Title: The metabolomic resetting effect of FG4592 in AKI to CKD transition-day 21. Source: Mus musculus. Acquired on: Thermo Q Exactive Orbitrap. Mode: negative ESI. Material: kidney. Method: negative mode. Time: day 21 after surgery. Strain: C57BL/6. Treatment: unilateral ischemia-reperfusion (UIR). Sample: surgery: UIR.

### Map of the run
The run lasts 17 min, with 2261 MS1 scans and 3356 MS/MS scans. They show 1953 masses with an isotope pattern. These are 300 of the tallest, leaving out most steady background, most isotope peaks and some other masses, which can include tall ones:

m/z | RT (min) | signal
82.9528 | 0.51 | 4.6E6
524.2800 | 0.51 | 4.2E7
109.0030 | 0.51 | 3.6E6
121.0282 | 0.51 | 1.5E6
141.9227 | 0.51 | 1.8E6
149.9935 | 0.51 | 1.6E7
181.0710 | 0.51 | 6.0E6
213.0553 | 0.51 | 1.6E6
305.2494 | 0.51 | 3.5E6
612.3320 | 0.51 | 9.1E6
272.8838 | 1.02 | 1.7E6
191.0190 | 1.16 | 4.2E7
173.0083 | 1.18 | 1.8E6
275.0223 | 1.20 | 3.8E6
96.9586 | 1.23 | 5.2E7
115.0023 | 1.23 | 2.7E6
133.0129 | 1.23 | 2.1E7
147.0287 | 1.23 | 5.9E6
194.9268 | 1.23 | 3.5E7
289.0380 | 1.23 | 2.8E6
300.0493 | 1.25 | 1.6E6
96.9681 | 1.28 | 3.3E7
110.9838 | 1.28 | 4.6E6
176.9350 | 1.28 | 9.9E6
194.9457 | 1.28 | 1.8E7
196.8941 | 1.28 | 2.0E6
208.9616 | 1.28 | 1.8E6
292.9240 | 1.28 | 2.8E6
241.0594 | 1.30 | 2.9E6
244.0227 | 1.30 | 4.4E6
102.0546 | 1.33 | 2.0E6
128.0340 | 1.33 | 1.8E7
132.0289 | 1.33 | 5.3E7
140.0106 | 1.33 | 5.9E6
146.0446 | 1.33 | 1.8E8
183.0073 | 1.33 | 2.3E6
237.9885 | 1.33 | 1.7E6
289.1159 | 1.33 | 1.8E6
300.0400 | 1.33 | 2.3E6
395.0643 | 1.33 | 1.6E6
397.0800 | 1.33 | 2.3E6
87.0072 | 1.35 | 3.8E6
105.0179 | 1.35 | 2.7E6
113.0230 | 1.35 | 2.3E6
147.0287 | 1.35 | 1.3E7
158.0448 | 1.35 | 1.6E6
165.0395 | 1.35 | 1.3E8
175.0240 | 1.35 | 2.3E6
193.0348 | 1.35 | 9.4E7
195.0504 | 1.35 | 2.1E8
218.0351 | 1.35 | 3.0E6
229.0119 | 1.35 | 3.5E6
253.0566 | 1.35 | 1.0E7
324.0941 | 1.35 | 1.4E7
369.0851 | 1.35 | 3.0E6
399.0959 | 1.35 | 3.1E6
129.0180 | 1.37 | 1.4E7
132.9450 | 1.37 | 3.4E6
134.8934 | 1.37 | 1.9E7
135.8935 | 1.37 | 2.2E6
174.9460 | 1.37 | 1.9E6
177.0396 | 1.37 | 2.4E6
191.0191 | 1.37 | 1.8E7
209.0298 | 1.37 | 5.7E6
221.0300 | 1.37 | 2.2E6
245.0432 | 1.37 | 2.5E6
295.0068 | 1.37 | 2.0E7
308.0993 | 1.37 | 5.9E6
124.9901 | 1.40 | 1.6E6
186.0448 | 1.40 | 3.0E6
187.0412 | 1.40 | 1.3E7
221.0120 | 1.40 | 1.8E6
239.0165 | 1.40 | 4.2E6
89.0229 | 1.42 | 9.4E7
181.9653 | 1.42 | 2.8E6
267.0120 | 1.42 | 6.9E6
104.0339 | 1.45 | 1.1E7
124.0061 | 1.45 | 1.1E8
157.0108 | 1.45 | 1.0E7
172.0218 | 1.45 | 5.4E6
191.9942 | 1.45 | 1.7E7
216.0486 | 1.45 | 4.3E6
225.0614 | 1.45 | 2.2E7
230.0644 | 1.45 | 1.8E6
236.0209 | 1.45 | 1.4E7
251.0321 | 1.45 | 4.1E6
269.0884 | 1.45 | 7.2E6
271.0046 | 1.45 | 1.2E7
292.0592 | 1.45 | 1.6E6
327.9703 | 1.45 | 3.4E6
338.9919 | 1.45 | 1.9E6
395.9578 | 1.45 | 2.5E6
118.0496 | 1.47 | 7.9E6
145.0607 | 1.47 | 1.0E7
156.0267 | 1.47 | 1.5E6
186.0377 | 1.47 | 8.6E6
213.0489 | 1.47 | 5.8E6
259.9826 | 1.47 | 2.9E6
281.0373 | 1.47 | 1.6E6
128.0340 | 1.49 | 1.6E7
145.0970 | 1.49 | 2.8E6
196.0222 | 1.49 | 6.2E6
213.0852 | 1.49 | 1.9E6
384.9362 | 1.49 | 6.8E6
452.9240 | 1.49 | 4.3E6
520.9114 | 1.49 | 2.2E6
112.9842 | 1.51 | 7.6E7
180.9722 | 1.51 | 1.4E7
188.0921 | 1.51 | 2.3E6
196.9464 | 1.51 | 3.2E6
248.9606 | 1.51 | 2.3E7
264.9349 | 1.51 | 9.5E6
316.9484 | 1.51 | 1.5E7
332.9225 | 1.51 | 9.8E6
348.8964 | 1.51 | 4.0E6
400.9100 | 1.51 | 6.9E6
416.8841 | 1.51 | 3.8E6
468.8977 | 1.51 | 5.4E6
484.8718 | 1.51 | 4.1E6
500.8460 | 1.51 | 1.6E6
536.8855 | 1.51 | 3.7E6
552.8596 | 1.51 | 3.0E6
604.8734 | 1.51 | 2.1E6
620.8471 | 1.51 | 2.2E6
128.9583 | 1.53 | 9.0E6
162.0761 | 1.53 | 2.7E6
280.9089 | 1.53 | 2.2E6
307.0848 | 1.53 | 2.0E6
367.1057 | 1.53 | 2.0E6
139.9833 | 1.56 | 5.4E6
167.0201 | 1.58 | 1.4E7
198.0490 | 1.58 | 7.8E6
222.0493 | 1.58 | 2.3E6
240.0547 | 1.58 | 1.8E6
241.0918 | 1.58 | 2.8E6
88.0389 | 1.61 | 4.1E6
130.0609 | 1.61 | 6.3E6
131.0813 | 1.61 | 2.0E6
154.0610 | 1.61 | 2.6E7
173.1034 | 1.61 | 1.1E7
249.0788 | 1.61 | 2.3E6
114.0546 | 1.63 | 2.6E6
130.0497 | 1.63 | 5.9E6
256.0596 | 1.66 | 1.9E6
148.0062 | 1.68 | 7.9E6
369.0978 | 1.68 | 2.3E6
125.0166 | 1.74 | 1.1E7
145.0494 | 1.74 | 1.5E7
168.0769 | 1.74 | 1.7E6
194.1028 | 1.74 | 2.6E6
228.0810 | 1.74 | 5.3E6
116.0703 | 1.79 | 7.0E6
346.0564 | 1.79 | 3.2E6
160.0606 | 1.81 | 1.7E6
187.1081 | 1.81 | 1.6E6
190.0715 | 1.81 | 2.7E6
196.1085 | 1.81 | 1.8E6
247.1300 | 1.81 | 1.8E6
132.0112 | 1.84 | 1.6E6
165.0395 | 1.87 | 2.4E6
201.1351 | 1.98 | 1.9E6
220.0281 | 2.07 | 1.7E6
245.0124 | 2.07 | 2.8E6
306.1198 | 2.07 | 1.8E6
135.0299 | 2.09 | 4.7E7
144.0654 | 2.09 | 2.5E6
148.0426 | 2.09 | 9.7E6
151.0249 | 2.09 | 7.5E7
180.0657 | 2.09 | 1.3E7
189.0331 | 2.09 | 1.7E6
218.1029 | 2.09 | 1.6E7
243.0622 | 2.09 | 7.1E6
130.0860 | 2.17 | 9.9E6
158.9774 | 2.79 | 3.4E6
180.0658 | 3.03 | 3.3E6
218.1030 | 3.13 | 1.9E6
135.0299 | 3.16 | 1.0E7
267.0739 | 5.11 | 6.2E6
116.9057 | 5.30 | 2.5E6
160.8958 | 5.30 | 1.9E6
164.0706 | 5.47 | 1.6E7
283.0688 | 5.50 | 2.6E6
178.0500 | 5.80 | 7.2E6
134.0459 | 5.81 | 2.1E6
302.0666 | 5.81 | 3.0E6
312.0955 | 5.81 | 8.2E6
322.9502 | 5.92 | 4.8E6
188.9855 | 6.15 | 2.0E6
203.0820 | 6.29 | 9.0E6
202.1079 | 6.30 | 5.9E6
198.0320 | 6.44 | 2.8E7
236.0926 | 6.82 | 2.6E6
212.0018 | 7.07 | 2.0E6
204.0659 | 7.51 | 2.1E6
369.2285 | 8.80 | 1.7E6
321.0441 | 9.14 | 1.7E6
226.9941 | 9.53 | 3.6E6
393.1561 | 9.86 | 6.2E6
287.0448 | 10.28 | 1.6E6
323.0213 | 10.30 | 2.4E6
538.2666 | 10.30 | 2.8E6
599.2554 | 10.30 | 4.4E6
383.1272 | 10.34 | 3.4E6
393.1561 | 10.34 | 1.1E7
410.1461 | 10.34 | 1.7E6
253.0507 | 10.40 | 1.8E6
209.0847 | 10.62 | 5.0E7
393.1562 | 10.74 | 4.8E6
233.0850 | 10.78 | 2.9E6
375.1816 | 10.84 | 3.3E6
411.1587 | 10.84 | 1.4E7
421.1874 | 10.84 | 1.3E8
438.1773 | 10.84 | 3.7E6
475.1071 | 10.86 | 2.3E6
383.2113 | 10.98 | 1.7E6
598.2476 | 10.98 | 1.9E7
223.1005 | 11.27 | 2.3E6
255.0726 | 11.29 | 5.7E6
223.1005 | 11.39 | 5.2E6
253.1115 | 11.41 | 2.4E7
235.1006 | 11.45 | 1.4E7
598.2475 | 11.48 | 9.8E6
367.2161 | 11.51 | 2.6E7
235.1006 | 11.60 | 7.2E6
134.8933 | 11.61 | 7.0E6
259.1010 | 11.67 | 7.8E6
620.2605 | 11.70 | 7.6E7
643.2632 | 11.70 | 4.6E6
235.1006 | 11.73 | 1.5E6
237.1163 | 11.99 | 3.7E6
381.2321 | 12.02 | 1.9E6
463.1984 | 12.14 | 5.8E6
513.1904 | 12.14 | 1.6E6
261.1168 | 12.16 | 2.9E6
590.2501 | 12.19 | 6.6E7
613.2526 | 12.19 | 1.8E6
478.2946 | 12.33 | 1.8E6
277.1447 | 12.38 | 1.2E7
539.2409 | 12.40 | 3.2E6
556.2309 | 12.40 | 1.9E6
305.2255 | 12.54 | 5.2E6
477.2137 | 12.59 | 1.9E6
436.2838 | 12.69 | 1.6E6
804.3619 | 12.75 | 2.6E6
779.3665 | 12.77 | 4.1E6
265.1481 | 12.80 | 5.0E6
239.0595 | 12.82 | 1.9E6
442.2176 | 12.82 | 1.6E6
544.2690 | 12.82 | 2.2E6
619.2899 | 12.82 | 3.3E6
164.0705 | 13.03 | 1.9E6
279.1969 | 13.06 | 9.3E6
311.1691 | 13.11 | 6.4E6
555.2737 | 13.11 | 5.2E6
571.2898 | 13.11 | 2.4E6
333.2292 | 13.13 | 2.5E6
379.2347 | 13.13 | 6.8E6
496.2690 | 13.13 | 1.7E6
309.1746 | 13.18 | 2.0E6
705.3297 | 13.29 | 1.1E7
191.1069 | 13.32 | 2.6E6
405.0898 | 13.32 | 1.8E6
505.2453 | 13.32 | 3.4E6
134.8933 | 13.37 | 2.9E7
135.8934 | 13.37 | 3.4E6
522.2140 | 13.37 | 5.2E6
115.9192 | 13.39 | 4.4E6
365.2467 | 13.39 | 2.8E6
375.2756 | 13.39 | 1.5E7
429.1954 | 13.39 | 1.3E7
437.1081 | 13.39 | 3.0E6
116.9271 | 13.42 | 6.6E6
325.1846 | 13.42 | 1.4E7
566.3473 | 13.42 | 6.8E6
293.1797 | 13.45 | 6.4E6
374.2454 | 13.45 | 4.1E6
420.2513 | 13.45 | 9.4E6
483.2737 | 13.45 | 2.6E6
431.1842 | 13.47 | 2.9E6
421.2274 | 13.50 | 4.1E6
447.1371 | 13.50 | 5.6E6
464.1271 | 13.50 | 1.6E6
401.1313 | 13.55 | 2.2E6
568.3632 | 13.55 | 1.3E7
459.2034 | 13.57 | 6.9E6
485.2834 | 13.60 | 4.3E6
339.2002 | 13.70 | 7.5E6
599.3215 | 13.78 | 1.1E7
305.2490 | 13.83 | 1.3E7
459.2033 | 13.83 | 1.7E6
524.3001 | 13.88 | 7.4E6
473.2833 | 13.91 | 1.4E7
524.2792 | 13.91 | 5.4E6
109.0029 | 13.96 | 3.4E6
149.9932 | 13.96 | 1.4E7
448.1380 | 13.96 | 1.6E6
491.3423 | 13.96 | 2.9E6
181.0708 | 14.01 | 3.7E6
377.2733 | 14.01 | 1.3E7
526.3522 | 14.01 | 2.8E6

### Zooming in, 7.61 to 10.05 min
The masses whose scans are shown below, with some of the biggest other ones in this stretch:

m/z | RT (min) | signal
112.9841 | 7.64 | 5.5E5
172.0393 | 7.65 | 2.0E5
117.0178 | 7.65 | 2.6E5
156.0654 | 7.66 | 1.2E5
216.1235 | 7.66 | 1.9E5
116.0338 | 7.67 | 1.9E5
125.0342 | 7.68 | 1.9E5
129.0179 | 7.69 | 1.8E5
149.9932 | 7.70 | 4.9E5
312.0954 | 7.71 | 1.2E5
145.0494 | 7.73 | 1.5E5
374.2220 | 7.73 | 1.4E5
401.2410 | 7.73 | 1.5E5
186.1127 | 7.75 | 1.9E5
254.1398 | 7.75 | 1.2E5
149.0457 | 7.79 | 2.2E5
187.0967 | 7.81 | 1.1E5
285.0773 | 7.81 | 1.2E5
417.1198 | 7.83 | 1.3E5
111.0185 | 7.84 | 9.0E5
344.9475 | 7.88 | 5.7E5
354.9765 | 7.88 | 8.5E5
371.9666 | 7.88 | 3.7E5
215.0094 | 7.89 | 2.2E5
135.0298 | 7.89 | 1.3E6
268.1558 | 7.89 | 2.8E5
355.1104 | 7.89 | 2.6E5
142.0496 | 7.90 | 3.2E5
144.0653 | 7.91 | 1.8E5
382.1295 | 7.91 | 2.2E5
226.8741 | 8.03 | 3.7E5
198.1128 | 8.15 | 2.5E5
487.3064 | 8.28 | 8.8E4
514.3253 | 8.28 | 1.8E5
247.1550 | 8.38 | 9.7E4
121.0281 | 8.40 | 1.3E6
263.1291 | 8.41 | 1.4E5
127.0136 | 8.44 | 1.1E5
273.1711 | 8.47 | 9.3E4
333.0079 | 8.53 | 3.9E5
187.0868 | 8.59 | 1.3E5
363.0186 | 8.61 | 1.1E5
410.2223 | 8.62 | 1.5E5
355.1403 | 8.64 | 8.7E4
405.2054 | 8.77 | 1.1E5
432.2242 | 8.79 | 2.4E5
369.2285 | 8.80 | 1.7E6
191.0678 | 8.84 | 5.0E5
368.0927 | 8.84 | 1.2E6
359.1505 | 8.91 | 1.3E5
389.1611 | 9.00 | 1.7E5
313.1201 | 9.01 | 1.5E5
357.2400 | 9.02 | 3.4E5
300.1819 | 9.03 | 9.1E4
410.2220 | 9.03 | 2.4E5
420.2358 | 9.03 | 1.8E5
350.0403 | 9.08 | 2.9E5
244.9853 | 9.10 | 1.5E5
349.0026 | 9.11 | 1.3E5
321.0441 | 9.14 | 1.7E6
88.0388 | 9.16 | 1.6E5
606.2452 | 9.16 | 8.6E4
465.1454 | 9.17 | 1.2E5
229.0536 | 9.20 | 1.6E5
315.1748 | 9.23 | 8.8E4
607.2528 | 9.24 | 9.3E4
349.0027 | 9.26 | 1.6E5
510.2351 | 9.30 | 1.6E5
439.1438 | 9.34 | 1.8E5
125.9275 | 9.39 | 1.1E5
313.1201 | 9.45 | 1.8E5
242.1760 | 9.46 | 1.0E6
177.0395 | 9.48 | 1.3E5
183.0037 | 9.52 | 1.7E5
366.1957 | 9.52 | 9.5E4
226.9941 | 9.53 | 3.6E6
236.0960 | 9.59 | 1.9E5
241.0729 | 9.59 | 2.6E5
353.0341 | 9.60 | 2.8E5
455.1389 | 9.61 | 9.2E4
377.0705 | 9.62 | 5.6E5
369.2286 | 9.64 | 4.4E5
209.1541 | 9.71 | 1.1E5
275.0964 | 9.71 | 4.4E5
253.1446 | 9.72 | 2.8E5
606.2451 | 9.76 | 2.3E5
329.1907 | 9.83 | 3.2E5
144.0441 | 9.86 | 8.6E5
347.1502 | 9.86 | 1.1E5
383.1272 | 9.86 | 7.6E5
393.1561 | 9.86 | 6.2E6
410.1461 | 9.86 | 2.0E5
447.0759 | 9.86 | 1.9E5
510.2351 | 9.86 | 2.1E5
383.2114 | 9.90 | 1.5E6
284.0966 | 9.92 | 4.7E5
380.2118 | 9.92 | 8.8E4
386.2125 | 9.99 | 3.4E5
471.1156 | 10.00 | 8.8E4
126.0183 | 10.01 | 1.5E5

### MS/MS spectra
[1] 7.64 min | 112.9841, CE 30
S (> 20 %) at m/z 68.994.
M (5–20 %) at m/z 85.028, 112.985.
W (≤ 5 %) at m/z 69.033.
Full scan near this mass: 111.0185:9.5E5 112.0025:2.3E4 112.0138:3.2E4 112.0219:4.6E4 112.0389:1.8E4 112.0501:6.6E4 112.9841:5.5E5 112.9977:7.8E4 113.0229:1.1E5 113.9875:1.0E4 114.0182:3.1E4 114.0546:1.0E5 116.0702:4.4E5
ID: [M-H]- of C2HF3O2, probably Trifluoroacetic acid, O=C(O)C(F)(F)F.
Chance of each structure for C2HF3O2 [M-H]-:
Trifluoroacetic acid, O=C(O)C(F)(F)F (82%)
none of these (18%)
Peaks:
68.994 = CF3- (CO2 lost)
112.985 = C2F3O2- (precursor)

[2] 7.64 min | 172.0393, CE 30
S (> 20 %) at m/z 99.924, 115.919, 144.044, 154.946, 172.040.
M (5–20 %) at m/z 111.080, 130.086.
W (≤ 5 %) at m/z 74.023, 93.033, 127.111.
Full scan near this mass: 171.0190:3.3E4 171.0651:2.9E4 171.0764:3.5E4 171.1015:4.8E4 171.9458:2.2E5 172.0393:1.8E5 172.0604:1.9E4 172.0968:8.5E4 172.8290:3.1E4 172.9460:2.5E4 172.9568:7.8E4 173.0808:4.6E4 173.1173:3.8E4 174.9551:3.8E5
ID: Ion formula probably C10H6NO2-. The spectrum may be mixed.

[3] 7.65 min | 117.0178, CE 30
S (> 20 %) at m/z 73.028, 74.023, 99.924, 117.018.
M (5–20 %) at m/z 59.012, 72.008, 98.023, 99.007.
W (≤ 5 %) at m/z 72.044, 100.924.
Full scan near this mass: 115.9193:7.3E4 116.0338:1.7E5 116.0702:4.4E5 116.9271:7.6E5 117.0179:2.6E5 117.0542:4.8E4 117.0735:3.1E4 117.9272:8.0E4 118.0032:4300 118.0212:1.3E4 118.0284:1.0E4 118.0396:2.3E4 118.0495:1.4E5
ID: Losses from the precursor: CO2 to 73.028. Fragments with one fitting formula: 73.028 C3H5O2-, 72.008 C2H2NO2-, 59.012 C2H3O2-. Formula: undetermined. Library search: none. The spectrum may be mixed.

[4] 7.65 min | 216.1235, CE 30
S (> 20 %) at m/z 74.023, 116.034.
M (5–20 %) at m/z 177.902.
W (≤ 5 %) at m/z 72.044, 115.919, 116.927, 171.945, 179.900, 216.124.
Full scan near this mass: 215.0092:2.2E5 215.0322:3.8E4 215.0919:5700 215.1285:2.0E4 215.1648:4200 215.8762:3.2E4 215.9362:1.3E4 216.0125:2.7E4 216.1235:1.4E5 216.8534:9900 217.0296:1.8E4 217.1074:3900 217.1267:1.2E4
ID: Ranked ion formulas (unconfirmed): C10H18NO4- 0.66. Top candidate: [M-H]- of C10H19NO4. If C10H18NO4-: fragment formulas: 116.034 C4H6NO3-, 74.023 C2H4NO2-. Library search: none.

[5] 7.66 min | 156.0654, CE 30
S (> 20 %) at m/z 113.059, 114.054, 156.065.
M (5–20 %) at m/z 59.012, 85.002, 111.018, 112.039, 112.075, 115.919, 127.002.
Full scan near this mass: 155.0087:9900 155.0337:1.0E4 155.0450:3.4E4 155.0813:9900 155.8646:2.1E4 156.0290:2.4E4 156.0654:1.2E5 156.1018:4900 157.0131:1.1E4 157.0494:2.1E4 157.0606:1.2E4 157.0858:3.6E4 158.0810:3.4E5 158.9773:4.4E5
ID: [M-H]- of C7H11NO3; best candidate, uncertain: N-acetylproline, CC(=O)N1CCCC1C(=O)O.
Chance of each structure for C7H11NO3 [M-H]-:
N-acetylproline, CC(=O)N1CCCC1C(=O)O (63%)
none of these (37%)
Peaks:
59.012 = C2H3O2- (C5H7NO lost)
112.039 = C5H6NO2- (C2H4O lost)
112.075 = C6H10NO- (CO2 lost)
113.059 = C6H9O2- (HNCO lost)
114.054 = C5H8NO2- (C2H2O lost)
156.065 = C7H10NO3- (precursor)

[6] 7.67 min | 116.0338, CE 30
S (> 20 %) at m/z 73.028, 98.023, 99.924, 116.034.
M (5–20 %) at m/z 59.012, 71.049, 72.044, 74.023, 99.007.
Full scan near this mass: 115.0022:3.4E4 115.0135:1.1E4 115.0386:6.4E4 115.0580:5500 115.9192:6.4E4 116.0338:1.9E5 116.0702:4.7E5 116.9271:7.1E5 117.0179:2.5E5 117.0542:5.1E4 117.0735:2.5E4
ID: Losses from the precursor: HNCO to 73.028. Fragments with one fitting formula: 74.023 C2H4NO2-, 73.028 C3H5O2-, 72.044 C3H6NO-, 59.012 C2H3O2-. Formula: undetermined. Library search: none. The spectrum may be mixed.

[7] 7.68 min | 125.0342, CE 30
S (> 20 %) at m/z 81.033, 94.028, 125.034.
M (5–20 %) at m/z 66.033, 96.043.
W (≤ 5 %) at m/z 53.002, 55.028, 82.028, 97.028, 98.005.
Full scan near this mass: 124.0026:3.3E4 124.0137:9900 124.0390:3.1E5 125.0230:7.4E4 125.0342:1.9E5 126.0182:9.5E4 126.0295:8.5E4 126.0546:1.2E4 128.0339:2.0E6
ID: Ion C5H5N2O2-, likely [M-H]- of C5H6N2O2; structure open.

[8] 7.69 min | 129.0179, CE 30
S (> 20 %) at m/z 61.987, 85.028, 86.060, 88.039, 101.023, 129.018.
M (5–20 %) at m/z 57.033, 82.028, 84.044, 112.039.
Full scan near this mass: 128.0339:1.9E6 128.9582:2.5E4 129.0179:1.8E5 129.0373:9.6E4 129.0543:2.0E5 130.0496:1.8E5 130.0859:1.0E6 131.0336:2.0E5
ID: Ion formula probably C5H5O4-. Possibly formed in the source. The spectrum may be mixed.

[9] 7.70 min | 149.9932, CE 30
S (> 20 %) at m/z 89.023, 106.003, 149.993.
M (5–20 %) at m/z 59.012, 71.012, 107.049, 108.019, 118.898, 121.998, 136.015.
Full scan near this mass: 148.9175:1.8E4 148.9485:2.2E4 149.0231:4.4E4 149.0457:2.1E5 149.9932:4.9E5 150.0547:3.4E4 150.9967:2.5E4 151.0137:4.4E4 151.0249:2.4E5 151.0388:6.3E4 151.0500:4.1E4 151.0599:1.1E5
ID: Ion formula probably C5N3O3-. A better scan would help confirm this.

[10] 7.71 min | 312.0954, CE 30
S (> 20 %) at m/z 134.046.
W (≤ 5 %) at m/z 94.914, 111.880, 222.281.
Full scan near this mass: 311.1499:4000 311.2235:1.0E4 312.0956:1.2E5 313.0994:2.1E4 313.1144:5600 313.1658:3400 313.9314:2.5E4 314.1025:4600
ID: Ion formula probably C11H14N5O6-.

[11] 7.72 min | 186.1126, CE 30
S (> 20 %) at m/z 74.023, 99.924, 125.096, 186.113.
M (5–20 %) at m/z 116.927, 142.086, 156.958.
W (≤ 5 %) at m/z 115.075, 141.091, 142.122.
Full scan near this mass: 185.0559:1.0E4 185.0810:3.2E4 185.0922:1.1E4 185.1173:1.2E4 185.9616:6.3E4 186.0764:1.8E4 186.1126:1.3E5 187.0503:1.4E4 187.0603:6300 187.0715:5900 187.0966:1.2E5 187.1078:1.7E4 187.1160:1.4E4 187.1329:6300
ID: [M-H]- of C9H17NO3; best candidate, uncertain: N-Heptanoylglycine, CCCCCCC(=O)NCC(=O)O. Likely class: Carboxylic acids and derivatives.
Chance of each structure for C9H17NO3 [M-H]-:
N-Heptanoylglycine, CCCCCCC(=O)NCC(=O)O (55%)
2-Butenyl-4-methyl-threonine, CC=CCC(C)C(O)C(N)C(=O)O (7%)
4-methylhexanoylglycine, CCC(C)CCC(=O)NCC(=O)O (6%)
2-[[(2S,3S)-2,3-dimethylpentanoyl]amino]acetic acid, CCC(C)C(C)C(=O)NCC(=O)O (4%)
2-[[(2S)-2,4-dimethylpentanoyl]amino]acetic acid, CC(C)CC(C)C(=O)NCC(=O)O (3%)
none of these (25%)
Peaks:
74.023 = C2H4NO2-
115.075 = C6H11O2- (C3H5NO lost)
125.096 = C8H13O- (CH3NO2 lost)
141.091 = C8H13O2- (CH3NO lost)
142.086 = C7H12NO2- (C2H4O lost)
142.122 = C8H16NO- (CO2 lost)
186.113 = C9H16NO3- (precursor)

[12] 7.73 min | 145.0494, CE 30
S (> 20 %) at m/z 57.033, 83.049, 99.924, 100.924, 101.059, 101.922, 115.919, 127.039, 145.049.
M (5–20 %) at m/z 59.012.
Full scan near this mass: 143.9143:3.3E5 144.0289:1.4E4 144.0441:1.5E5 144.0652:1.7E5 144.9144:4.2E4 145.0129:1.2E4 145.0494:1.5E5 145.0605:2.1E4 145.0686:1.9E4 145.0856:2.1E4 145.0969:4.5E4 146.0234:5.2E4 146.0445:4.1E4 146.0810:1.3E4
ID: Losses from the precursor: CO2 to 101.059. Fragments with one fitting formula: 59.012 C2H3O2-, 57.033 C3H5O-. Formula: undetermined. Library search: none. The spectrum may be mixed.

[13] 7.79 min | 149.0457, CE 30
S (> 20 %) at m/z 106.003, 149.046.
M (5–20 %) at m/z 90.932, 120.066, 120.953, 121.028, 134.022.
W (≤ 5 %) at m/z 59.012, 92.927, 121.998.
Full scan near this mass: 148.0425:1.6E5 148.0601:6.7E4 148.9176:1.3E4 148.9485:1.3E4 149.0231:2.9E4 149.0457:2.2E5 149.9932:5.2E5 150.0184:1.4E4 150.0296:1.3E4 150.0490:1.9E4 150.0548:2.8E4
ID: Ion formula probably C6H5N4O-.
Peaks:
106.003 = C4N3O- (C2H5N lost)
149.046 = C6H5N4O- (precursor)

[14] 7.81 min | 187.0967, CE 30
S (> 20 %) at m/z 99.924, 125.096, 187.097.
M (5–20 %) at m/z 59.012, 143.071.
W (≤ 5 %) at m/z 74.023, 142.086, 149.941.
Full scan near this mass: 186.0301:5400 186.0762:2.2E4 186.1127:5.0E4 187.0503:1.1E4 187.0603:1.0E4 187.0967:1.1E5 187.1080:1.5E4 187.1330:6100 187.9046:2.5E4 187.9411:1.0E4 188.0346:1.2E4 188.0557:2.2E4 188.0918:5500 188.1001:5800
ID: [M-H]- of C9H16O4; best candidate, uncertain: Azelaic acid, O=C(O)CCCCCCCC(=O)O.
Chance of each structure for C9H16O4 [M-H]-:
Azelaic acid, O=C(O)CCCCCCCC(=O)O (54%)
3-ethylheptanedioic acid, CCC(CCCC(=O)O)CC(=O)O (6%)
3,4-dimethylheptanedioic acid, CC(CCC(=O)O)C(C)CC(=O)O (5%)
none of these (35%)
Peaks:
59.012 = C2H3O2-
125.096 = C8H13O- (CH2O3 lost)
143.071 = C7H11O3- (C2H4O lost)
187.097 = C9H15O4- (precursor)

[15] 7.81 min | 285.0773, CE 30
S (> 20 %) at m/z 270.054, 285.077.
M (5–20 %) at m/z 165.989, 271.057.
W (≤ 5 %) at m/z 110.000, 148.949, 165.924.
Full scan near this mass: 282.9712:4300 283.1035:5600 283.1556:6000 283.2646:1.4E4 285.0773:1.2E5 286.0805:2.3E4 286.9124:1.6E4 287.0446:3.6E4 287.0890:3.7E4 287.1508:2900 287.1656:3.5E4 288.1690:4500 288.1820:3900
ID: Reads as iron adduct ion (FeC13H20NONa-).

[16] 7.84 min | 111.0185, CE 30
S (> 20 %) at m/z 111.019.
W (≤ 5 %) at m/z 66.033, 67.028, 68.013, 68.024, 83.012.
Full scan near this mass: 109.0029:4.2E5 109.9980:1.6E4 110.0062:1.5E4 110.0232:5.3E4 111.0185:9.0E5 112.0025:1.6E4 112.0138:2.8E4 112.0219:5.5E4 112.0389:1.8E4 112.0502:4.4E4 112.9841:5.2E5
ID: Ion C4H3N2O2-, likely [M-H]- of C4H4N2O2; structure open.

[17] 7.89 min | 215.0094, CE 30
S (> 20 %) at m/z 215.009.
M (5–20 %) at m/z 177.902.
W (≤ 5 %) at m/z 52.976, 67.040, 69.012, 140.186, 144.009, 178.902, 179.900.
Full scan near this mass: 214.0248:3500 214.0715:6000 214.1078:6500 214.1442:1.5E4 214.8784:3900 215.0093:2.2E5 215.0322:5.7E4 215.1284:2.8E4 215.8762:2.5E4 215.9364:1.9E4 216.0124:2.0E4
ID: Likely inorganic or metal-containing ion. A better scan would help confirm this.

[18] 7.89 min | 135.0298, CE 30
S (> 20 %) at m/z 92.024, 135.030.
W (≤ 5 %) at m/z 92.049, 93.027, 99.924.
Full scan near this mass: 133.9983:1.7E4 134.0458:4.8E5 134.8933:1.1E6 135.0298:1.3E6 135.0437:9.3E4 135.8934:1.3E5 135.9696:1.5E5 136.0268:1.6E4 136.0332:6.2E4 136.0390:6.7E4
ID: Losses from the precursor: HNCO to 92.024. Ranked ion formulas (unconfirmed): C5H3N4O- 0.52. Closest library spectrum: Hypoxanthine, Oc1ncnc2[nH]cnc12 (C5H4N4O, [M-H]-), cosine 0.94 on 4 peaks; too weak to name it.

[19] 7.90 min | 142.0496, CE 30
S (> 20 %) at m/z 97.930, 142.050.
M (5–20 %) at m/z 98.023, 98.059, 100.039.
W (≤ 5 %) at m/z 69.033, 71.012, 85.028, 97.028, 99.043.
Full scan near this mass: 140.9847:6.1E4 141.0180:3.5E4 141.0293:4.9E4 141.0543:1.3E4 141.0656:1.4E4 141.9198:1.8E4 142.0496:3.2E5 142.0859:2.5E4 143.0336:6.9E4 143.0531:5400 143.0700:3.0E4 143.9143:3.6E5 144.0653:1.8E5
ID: Ion C6H8NO3-, likely [M-H]- of C6H9NO3; structure open.
Peaks:
69.033 = C4H5O- (C2H3NO2 lost)
71.012 = C3H3O2- (C3H5NO lost)
85.028 = C4H5O2- (C2H3NO lost)
97.028 = C5H5O2- (CH3NO lost)
98.023 = C4H4NO2- (C2H4O lost)
98.059 = C5H8NO- (CO2 lost)
99.043 = C5H7O2- (HNCO lost)
100.039 = C4H6NO2- (C2H2O lost)
142.050 = C6H8NO3- (precursor)

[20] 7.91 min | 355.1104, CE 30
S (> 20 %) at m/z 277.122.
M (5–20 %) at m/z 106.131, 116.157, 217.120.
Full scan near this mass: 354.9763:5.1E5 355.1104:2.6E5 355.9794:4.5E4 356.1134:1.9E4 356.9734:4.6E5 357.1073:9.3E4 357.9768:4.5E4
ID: Ion formula probably C13H24ClN2O5S-. Likely class: Carboxylic acids and derivatives. Another ion of the same compound would help confirm this. The spectrum may be mixed.
Peaks:
217.120 = C9H17N2O4-
277.122 = C11H21N2O4S- (C2H3ClO lost)

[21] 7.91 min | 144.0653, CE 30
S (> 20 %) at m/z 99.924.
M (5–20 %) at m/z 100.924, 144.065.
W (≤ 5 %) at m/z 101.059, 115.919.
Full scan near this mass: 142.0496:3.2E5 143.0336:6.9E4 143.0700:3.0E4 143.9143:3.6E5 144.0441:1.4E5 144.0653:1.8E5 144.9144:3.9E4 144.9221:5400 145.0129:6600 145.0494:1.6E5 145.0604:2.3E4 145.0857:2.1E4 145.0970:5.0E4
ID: Composition C6H10NO3-; not identified further. Some main peaks are unassigned, so the spectrum may be mixed. The spectrum may be mixed.

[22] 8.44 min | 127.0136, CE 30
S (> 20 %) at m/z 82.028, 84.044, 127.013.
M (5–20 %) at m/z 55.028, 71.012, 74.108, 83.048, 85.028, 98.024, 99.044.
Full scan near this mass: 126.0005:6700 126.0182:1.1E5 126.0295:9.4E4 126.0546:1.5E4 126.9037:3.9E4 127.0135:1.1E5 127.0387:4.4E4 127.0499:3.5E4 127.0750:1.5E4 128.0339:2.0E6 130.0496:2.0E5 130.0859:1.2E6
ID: Fragments with one fitting formula: 71.012 C3H3O2-, 55.028 C2H3N2-. Formula: undetermined. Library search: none. The spectrum may be mixed.

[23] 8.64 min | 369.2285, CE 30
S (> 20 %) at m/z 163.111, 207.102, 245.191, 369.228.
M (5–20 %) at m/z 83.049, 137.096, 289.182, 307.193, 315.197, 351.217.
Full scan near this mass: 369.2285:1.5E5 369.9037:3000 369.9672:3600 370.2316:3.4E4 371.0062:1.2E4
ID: [M-H]- of 6-keto-PGF1a (C20H34O6); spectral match. CCCCCC(O)C=CC1C(O)CC(O)C1CC(=O)CCCCC(=O)O.
Peaks:
83.049 = C5H7O-
137.096 = C9H13O-
163.111 = C11H15O-
207.102 = C12H15O3-
245.191 = C17H25O-
315.197 = C20H27O3- (3 H2O lost)
351.217 = C20H31O5- (H2O lost)
369.228 = C20H33O6- (precursor)

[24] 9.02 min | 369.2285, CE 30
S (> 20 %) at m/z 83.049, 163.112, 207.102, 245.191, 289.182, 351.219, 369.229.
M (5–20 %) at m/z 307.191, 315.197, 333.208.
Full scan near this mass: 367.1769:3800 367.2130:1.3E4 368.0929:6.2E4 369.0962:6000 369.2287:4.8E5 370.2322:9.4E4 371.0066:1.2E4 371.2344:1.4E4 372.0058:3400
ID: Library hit: 6-keto-PGF1a; C20H34O6; [M-H]-; C1(O)CC(O)C(CC(=O)CCCCC(=O)O)C1C=CC(O)CCCCC.
Peaks:
83.049 = C5H7O-
163.112 = C11H15O-
207.102 = C12H15O3-
245.191 = C17H25O-
307.191 = C18H27O4- (C2H6O2 lost)
315.197 = C20H27O3- (3 H2O lost)
369.229 = C20H33O6- (precursor)

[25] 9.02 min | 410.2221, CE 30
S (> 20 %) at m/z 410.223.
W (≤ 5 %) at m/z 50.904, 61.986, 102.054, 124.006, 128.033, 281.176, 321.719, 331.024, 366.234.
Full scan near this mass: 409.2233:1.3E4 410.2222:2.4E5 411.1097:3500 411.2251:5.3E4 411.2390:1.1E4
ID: Losses from the precursor: C5H7NO3 to 281.176. Fragments with one fitting formula: 102.054 C4H8NO2-. Ranked ion formulas (unconfirmed): C18H38NO5P2- 0.13. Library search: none.

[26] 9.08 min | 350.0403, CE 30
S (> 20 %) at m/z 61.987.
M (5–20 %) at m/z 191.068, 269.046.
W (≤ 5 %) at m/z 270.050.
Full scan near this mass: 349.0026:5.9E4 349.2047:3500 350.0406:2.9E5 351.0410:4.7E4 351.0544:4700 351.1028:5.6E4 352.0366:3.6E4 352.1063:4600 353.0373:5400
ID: Ranked ion formulas (unconfirmed): C15H13NO7P- 0.21. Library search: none.

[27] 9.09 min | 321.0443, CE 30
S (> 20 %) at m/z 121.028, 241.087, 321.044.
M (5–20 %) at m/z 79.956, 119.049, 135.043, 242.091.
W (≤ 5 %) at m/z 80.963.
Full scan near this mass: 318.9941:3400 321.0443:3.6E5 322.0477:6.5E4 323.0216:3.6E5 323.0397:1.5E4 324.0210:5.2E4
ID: Ion C15H13O6S-, likely [M-H]- of C15H14O6S; structure open.
Chance of each structure for C15H14O6S [M-H]-:
O=S(=O)(O)Oc1ccc(C2COc3cc(O)ccc3C2)cc1 (44%)
O=S(=O)(O)Oc1ccc2c(c1)OCC(c1ccc(O)cc1)C2 (in silico) (3%)
none of these (53%)
Peaks:
80.963 = HO3S-
119.049 = C8H7O-
121.028 = C7H5O2-
135.043 = C8H7O2-
241.087 = C15H13O3- (SO3 lost)
321.044 = C15H13O6S- (precursor)

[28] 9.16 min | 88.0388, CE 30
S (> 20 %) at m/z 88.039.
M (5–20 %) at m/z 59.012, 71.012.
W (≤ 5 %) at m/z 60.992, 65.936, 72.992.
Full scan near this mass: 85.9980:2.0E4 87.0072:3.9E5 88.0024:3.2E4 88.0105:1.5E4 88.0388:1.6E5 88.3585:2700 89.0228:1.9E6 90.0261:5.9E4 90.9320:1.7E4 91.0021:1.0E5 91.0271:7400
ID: Losses from the precursor: NH3 to 71.012. Ranked ion formulas (unconfirmed): C3H6NO2- 0.77. Top candidate: [M-H]- of C3H7NO2. If C3H6NO2-: peaks explained: 71.012 C3H3O2-, 59.012 C2H3O2-. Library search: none.

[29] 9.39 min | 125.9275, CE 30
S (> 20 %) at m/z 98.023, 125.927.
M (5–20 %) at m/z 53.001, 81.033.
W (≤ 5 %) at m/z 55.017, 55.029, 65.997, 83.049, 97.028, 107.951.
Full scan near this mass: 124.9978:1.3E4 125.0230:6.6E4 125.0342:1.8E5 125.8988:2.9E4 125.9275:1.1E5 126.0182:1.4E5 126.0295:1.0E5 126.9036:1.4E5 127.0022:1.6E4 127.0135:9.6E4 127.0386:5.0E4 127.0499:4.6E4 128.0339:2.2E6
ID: Formula: undetermined. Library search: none. The spectrum may be mixed.

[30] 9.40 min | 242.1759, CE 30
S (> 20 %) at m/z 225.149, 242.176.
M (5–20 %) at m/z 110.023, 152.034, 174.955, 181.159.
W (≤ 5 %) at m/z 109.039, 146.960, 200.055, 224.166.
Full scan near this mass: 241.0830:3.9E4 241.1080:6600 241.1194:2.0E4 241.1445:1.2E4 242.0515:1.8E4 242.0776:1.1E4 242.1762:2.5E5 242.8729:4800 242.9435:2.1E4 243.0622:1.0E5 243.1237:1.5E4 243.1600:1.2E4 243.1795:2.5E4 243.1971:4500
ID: Ion C13H24NO3-, likely [M-H]- of C13H25NO3; structure open.
Chance of each structure for C13H25NO3 [M-H]-:
13-amino-13-oxotridecanoic acid, NC(=O)CCCCCCCCCCCC(=O)O (in silico) (19%)
none of these (81%)
Peaks:
110.023 = C5H4NO2-
181.159 = C12H21O- (CH3NO2 lost)
224.166 = C13H22NO2- (H2O lost)
225.149 = C13H21O3- (NH3 lost)
242.176 = C13H24NO3- (precursor)

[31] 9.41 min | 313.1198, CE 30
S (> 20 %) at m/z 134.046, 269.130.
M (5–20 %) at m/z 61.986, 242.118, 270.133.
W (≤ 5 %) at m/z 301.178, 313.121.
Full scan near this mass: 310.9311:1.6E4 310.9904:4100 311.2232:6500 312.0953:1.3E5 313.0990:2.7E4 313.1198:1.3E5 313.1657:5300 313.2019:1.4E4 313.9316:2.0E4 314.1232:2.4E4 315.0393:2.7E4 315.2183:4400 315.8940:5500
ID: Ion formula probably C17H17N2O4-. A better scan would help confirm this.
Peaks:
134.046 = C4H8NO4-
242.118 = C15H16NO2- (C2HNO2 lost)
269.130 = C16H17N2O2- (CO2 lost)

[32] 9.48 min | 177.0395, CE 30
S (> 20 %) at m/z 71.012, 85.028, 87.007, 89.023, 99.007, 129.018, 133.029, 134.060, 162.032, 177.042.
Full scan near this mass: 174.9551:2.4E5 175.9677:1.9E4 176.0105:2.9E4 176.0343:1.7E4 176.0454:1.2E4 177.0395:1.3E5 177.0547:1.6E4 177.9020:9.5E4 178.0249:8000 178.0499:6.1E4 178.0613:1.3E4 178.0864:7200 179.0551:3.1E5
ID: Formula C6H10O6, ion [M-H]-. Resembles Glucono-1,5-lactone (O=C1OC(CO)C(O)C(O)C1O) but not peak for peak; possibly an isomer. Belongs to Organic oxygen compounds / Organooxygen compounds.
Peaks:
71.012 = C3H3O2-
85.028 = C4H5O2- (C2H4O4 lost)
87.007 = C3H3O3- (C3H6O3 lost)
89.023 = C3H5O3- (C3H4O3 lost)
99.007 = C4H3O3- (C2H6O3 lost)
129.018 = C5H5O4- (CH4O2 lost)

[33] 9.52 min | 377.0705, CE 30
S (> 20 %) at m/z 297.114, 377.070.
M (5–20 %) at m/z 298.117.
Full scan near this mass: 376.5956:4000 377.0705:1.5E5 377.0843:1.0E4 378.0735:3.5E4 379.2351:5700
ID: Ion C18H17O7S-, likely [M-H]- of C18H18O7S; structure open.
Chance of each structure for C18H18O7S [M-H]-:
Enterolactone 3''-sulfate, O=C1OCC(Cc2cccc(OS(=O)(=O)O)c2)C1Cc1cccc(O)c1 (39%)
Enterolactone 3'-sulfate, O=C1OCC(Cc2cccc(O)c2)C1Cc1cccc(OS(=O)(=O)O)c1 (33%)
none of these (28%)
Peaks:
297.114 = C18H17O4- (SO3 lost)
377.070 = C18H17O7S- (precursor)

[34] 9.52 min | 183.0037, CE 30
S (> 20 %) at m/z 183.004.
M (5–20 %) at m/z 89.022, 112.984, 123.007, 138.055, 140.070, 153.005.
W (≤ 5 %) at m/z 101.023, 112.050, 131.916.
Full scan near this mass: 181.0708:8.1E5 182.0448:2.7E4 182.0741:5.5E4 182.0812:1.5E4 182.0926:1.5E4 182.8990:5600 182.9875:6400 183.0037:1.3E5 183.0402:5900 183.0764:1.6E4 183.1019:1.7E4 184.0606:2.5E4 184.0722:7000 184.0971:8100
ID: Ion formula probably C6H3N2O5-. A better scan would help confirm this.

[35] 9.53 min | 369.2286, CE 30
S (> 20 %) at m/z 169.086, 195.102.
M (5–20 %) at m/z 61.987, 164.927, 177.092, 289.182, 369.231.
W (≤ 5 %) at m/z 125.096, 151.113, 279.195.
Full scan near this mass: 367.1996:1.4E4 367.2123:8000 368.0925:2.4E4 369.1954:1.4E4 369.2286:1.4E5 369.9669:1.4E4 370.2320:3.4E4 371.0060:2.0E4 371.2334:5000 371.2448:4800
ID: Putatively TXB2 (C20H34O6, [M-H]-): CCCCCC(O)C=CC1OC(O)CC(O)C1CC=CCCCC(=O)O.
Peaks:
125.096 = C8H13O- from *C=CC(O)CCCCC
151.113 = C10H15O-
169.086 = C9H13O3-
177.092 = C11H13O2-
195.102 = C11H15O3-
279.195 = C17H27O3- (C3H6O3 lost)

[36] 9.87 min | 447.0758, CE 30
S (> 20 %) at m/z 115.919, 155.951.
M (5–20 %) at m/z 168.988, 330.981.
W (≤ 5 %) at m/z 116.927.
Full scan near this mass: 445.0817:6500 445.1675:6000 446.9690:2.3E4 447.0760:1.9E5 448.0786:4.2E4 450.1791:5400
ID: Likely inorganic or metal-containing ion.

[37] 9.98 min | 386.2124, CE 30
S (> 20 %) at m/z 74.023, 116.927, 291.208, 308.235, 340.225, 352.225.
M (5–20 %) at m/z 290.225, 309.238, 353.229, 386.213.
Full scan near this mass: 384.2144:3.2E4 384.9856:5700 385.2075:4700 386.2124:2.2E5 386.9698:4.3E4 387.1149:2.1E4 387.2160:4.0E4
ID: Losses from the precursor: H2S to 352.225. Fragments with one fitting formula: 74.023 C2H4NO2-. Ranked ion formulas (unconfirmed): C23H32NO2S- 0.09. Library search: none.

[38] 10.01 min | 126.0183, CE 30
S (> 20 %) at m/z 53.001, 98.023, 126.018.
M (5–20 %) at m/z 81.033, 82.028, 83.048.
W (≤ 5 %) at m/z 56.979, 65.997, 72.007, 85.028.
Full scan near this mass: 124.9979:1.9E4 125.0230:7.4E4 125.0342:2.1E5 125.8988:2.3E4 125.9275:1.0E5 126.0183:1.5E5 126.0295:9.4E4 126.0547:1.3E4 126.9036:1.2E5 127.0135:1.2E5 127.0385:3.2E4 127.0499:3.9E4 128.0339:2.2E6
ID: Composition C5H4NO3-; not identified further.
Peaks:
53.001 = C3HO- (C2H3NO2 lost)
65.997 = C3NO- (C2H4O2 lost)
72.007 = C2H2NO2- (C3H2O lost)
82.028 = C4H4NO- (CO2 lost)
98.023 = C4H4NO2- (CO lost)
126.018 = C5H4NO3- (precursor)

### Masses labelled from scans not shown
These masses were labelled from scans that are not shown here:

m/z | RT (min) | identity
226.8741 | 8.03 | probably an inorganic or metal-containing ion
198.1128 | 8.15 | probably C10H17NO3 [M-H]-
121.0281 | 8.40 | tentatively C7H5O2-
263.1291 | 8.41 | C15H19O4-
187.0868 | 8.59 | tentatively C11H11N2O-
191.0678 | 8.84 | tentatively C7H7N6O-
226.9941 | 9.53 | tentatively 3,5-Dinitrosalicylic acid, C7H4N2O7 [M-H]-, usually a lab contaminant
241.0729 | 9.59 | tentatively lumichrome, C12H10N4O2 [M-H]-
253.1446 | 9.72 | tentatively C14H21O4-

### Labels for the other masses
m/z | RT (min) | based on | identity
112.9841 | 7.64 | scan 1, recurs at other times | likely Trifluoroacetic acid, C2HF3O2 [M-H]-, usually a lab contaminant (perhaps background, or a peak's tail)
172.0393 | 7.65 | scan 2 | tentatively C10H6NO2- (the spectrum may be mixed)
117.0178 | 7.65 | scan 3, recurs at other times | unknown (perhaps background, or a peak's tail)
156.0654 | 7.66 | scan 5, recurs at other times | tentatively N-acetylproline, C7H11NO3 [M-H]- (perhaps background, or a peak's tail)
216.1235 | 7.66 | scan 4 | unknown
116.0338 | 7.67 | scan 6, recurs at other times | unknown (perhaps background, or a peak's tail)
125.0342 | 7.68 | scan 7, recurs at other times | probably C5H6N2O2 [M-H]- (perhaps background, or a peak's tail)
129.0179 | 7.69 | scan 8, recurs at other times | tentatively C5H5O4- (the spectrum may be mixed) (perhaps background, or a peak's tail)
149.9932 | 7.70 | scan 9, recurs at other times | tentatively C5N3O3- (perhaps background, or a peak's tail)
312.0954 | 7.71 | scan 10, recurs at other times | tentatively C11H14N5O6- (perhaps background, or a peak's tail)
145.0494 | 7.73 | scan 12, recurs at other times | unknown (perhaps background, or a peak's tail)
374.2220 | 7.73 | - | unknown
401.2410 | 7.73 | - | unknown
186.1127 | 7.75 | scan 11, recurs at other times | tentatively N-Heptanoylglycine, C9H17NO3 [M-H]- (perhaps background, or a peak's tail)
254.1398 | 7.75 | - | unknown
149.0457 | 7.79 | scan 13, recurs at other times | tentatively C6H5N4O- (perhaps background, or a peak's tail)
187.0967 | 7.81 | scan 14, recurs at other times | tentatively Azelaic acid, C9H16O4 [M-H]- (perhaps background, or a peak's tail)
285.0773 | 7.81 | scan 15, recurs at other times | probably an iron adduct ion (perhaps background, or a peak's tail)
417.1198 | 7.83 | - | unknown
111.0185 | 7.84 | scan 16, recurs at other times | probably C4H4N2O2 [M-H]- (perhaps background, or a peak's tail)
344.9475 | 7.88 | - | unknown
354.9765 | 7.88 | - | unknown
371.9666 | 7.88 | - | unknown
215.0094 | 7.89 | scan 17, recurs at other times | probably an inorganic or metal-containing ion (perhaps background, or a peak's tail)
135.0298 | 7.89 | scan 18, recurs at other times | unknown (perhaps background, or a peak's tail)
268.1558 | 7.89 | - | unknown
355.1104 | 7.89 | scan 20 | tentatively C13H24ClN2O5S- (the spectrum may be mixed)
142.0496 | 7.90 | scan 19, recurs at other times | probably C6H9NO3 [M-H]- (perhaps background, or a peak's tail)
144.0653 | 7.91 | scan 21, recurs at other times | probably C6H10NO3- (the spectrum may be mixed) (perhaps background, or a peak's tail)
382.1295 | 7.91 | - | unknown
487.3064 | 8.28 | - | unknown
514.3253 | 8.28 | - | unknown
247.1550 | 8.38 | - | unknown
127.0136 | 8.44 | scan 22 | unknown
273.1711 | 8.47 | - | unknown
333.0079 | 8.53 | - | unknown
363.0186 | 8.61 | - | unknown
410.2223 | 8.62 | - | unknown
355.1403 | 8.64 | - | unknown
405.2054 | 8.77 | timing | probably [M+Cl]- of the molecule that gives 369.2285 (putatively 6-keto-PGF1a)
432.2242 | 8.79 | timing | probably [M+NO3]- of the molecule that gives 369.2285 (putatively 6-keto-PGF1a)
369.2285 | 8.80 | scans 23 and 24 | putatively 6-keto-PGF1a, C20H34O6 [M-H]-
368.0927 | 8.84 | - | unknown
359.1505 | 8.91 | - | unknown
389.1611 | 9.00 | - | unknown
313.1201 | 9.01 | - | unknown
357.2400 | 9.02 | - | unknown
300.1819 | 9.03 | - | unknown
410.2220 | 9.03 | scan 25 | unknown
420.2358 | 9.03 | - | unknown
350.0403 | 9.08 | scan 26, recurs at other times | unknown (perhaps background, or a peak's tail)
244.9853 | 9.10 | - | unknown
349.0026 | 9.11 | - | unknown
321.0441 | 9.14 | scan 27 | probably C15H14O6S [M-H]-
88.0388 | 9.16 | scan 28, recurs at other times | unknown (perhaps background, or a peak's tail)
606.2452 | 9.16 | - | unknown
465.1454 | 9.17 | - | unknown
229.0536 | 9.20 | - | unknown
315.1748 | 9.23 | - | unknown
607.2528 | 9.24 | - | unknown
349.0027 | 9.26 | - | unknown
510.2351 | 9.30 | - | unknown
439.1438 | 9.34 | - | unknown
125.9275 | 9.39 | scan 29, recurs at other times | unknown (perhaps background, or a peak's tail)
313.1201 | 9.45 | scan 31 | tentatively C17H17N2O4-
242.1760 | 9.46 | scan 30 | probably C13H25NO3 [M-H]-
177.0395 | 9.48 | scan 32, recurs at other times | tentatively Glucono-1,5-lactone or an isomer, C6H10O6 [M-H]- (perhaps background, or a peak's tail)
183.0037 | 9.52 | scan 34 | tentatively C6H3N2O5-
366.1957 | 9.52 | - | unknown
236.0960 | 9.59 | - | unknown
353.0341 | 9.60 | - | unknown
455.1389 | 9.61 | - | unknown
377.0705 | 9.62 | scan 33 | probably C18H18O7S [M-H]-
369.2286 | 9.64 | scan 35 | putatively TXB2, C20H34O6 [M-H]-
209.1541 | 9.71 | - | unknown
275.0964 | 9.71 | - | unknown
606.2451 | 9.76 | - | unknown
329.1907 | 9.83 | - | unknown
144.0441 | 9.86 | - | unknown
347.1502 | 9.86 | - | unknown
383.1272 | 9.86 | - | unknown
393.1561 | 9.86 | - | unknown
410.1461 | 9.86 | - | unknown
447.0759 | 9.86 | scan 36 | probably an inorganic or metal-containing ion
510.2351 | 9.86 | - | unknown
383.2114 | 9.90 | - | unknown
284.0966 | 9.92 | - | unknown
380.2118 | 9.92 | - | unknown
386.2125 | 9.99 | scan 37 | unknown
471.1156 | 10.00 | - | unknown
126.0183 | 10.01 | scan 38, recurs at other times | C5H4NO3- (perhaps background, or a peak's tail)

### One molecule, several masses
- At 8.80 min, 3 masses probably come from one molecule, putatively 6-keto-PGF1a (C20H34O6): 369.2285 [M-H]-, 405.2054 [M+Cl]- and 432.2242 [M+NO3]-.